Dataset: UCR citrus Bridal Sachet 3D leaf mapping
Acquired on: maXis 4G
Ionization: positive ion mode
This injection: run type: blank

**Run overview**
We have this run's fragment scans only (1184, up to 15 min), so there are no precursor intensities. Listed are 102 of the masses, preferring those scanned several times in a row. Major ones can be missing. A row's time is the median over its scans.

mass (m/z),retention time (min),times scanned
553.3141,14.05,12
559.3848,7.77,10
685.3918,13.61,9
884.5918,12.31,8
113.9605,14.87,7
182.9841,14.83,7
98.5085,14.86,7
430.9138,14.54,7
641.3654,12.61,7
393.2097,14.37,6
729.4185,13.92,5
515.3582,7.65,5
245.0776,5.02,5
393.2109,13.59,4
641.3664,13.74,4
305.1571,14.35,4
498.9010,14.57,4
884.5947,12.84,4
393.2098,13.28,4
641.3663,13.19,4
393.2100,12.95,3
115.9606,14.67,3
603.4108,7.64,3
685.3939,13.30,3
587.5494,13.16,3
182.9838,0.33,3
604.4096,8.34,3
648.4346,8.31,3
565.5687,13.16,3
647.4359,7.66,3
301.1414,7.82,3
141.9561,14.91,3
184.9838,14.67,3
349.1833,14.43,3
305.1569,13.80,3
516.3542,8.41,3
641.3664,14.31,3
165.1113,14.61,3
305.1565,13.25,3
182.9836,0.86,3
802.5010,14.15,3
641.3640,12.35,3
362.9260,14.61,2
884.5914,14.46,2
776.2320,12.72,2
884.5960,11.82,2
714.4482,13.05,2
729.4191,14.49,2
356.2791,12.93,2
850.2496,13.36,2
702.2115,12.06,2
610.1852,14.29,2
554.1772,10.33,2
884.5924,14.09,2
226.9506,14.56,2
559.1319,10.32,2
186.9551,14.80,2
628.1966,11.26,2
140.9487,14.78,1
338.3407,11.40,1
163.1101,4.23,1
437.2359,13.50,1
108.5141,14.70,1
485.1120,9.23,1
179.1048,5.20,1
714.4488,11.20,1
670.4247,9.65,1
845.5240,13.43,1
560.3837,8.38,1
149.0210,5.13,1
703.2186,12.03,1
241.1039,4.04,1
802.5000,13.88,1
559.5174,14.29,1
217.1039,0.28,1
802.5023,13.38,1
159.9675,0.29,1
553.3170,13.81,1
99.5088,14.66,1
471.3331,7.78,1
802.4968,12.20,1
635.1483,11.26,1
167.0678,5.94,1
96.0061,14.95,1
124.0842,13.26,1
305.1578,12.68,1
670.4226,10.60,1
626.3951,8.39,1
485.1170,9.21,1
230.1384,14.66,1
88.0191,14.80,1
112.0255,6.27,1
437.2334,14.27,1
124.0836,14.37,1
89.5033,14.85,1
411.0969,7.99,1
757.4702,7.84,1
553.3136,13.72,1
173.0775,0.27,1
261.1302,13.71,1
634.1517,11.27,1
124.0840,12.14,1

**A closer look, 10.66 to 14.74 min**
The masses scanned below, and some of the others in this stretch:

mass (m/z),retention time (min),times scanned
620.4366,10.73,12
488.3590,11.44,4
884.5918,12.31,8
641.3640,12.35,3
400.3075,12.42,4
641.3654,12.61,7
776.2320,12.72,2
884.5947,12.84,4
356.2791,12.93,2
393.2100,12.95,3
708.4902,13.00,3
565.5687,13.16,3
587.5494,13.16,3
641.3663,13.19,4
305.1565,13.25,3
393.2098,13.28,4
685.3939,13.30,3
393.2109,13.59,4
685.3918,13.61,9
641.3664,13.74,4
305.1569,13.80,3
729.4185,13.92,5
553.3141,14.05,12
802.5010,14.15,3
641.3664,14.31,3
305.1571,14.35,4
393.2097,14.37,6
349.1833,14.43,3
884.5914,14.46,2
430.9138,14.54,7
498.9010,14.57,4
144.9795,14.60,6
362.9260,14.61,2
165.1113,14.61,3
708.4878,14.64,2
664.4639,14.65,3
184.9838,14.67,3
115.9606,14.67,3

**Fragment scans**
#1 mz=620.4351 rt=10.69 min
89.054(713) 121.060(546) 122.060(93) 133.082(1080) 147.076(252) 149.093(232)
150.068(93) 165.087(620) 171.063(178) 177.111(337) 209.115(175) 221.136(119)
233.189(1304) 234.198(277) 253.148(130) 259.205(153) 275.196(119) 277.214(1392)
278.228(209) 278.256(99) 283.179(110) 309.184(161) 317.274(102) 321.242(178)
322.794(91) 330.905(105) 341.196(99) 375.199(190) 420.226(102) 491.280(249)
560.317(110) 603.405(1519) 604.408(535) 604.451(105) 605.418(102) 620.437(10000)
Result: The ion is C32H62NO10+. Estimated probability 0.99. Class: Benzene and substituted derivatives.

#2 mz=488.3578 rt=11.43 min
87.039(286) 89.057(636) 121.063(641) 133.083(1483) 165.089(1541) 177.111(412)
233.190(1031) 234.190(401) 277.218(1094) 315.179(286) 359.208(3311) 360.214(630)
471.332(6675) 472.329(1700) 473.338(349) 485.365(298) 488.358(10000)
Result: The ion is C26H50NO7+. Estimated probability 0.99. Class: Benzene and substituted derivatives.

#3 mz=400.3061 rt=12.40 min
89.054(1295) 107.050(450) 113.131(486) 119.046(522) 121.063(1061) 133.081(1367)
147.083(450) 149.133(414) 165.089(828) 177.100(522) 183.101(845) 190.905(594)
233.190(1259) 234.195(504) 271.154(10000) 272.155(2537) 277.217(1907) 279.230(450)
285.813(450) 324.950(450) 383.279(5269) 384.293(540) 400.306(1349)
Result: C22H42NO5+; most likely C22H38O5 as [M+NH4]+. No structure assigned. Estimated probability 0.94.
Possible structures for C22H38O5 [M+NH4]+ (probability): 0.52 Triton X-45(n=4), CC(C)(C)CC(C)(C)c1ccc(OCCOCCOCCOCCO)cc1 | 0.03 CCCCCC(C)(C)c1ccc(OCCOCCOCCOCCO)cc1 | 0.45 not listed

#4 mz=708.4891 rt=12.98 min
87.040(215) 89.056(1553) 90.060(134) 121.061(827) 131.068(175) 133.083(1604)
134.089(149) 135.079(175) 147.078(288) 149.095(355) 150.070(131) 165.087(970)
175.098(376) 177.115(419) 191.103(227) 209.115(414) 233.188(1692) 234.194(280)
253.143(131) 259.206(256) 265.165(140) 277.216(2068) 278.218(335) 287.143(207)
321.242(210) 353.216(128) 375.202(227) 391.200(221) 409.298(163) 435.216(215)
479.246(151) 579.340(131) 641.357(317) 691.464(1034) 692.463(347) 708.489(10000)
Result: The ion is C36H70NO12+. Estimated probability 0.99.

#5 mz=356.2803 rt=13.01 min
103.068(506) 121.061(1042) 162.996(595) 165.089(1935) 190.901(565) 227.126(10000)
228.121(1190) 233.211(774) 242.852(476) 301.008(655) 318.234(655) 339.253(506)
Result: C20H38NO4+; most likely C20H34O4 as [M+NH4]+. No structure assigned. Estimated probability 0.95.
Possible structures for C20H34O4 [M+NH4]+ (probability): 0.57 CC(C)(C)CC(C)(C)c1ccc(OCCOCCOCCO)cc1 | 0.03 CCCCCC(C)(C)c1ccc(OCCOCCOCCO)cc1 | 0.40 not listed

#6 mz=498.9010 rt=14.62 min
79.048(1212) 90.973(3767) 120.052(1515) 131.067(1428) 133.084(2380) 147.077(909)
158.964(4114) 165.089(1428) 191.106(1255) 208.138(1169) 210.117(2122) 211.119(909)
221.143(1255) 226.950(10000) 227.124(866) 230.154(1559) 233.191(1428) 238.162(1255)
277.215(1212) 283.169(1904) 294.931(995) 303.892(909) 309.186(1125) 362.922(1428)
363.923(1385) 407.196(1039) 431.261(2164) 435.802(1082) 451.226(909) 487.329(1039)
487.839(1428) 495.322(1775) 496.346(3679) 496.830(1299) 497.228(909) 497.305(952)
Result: Reads as salt cluster ion. This scan alone may not settle the call. Estimated probability 0.69.

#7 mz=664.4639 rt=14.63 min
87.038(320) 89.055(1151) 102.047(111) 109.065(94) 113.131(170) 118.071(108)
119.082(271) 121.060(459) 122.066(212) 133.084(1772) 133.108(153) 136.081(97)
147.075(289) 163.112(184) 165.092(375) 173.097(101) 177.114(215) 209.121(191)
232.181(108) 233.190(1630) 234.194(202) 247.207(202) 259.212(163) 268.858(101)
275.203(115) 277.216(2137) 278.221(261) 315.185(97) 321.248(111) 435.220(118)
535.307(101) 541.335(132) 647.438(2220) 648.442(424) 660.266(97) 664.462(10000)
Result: Mass differences fit NH3 to 647.438. Tentatively Oxtoxynol-10, CC(C)(C)CC(C)(C)c1ccc(OCCOCCOCCOCCOCCOCCOCCOCCOCCOCCO)cc1 (C34H62O11, [M+NH4]+). Estimated probability 0.58. Class: Benzene and substituted derivatives.
Possible structures for C34H62O11 [M+NH4]+ (probability): 0.58 Oxtoxynol-10, CC(C)(C)CC(C)(C)c1ccc(OCCOCCOCCOCCOCCOCCOCCOCCOCCOCCO)cc1 | 0.10 CCCCCCCCc1ccc(OCCOCCOCCOCCOCCOCCOCCOCCOCCOCCO)cc1 | 0.04 CCCCCC(C)(C)c1ccc(OCCOCCOCCOCCOCCOCCOCCOCCOCCOCCO)cc1 | 0.28 not listed

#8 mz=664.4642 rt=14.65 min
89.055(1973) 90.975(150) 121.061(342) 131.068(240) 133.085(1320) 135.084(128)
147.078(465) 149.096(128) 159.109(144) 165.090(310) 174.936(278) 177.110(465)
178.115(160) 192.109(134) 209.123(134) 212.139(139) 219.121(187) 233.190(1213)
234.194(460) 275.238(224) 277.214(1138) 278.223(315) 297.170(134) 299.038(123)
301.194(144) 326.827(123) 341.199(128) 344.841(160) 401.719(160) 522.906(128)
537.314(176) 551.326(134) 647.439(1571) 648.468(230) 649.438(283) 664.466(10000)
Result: Mass differences fit NH3 to 647.439. Tentative composition C34H66NO11+. Estimated probability 0.57.

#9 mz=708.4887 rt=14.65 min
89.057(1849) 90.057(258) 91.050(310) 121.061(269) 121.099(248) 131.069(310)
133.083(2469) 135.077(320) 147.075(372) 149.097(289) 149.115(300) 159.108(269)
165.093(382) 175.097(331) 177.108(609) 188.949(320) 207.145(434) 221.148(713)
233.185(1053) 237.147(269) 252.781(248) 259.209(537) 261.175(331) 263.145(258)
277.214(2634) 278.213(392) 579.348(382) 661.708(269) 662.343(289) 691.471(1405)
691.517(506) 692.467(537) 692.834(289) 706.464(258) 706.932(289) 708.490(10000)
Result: The ion is C36H70NO12+. This scan alone may not settle the call.

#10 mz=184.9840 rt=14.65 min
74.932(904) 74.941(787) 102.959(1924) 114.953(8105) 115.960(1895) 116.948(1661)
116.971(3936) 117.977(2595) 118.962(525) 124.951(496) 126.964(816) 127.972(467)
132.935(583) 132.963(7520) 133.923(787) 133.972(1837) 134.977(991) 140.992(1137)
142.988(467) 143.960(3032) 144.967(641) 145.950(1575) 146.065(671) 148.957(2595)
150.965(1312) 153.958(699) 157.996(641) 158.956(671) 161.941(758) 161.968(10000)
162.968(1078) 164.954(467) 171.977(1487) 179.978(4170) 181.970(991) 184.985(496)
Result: Reads as inorganic or metal-containing ion. Estimated probability 0.80.

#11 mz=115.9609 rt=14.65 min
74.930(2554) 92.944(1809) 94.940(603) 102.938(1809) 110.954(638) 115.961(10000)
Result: Reads as inorganic or metal-containing ion. Estimated probability 0.80.

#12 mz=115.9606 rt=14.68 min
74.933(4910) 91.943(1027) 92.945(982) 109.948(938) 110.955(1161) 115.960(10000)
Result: Reads as inorganic or metal-containing ion. Estimated probability 0.80.

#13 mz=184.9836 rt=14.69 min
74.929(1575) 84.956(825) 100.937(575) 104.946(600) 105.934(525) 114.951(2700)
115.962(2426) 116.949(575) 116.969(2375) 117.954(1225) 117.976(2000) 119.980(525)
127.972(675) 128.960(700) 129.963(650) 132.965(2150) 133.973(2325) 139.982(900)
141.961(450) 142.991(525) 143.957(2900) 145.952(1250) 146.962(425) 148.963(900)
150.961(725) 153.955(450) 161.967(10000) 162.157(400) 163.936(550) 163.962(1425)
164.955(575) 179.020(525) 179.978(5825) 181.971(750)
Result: Reads as inorganic or metal-containing ion. This scan alone may not settle the call. Estimated probability 0.75.

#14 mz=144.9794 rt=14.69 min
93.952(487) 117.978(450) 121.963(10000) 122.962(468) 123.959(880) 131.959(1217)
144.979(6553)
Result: Reads as inorganic or metal-containing ion. Estimated probability 0.80.

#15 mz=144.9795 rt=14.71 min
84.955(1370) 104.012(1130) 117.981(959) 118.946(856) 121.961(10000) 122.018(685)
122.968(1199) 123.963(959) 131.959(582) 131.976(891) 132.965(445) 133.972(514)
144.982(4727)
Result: Reads as inorganic or metal-containing ion. Estimated probability 0.80.

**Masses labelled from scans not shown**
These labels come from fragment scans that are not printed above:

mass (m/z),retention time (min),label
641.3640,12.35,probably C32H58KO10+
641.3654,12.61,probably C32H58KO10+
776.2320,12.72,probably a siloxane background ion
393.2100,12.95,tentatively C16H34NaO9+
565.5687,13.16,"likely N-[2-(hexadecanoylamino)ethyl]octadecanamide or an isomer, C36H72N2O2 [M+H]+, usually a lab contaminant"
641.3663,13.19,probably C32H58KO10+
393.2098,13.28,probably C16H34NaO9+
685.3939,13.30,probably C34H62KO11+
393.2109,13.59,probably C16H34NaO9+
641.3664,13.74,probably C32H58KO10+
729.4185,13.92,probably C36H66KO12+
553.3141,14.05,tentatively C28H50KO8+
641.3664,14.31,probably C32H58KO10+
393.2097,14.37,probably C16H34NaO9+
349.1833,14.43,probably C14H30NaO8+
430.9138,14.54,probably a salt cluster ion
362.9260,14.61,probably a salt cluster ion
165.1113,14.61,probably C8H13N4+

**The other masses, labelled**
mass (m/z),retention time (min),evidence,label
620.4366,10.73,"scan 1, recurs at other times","C32H62NO10+ (perhaps background, or a peak's tail)"
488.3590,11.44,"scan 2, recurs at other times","C26H50NO7+ (perhaps background, or a peak's tail)"
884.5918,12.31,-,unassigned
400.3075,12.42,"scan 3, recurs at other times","probably C22H38O5 [M+NH4]+ (perhaps background, or a peak's tail)"
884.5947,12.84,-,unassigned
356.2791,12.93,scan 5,probably C20H34O4 [M+NH4]+
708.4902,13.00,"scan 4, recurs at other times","C36H70NO12+ (perhaps background, or a peak's tail)"
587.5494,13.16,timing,"probably [M+Na]+ of the molecule that gives 565.5687 (likely N-[2-(hexadecanoylamino)ethyl]octadecanamide or an isomer), usually a lab contaminant"
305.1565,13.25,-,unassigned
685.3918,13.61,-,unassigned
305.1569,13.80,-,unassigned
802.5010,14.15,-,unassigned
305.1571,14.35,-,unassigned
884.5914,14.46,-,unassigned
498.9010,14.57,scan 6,probably a salt cluster ion
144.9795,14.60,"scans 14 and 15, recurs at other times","probably an inorganic or metal-containing ion (perhaps background, or a peak's tail)"
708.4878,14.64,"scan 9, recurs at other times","probably C36H70NO12+ (perhaps background, or a peak's tail)"
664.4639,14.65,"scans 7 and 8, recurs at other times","tentatively Oxtoxynol-10, C34H62O11 [M+NH4]+, usually a lab contaminant (perhaps background, or a peak's tail)"
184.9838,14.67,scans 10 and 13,probably an inorganic or metal-containing ion
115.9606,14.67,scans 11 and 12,probably an inorganic or metal-containing ion

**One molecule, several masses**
- At 13.16 min, 2 masses probably come from one molecule, likely N-[2-(hexadecanoylamino)ethyl]octadecanamide or an isomer (C36H72N2O2), usually a lab contaminant: 565.5687 [M+H]+ and 587.5494 [M+Na]+.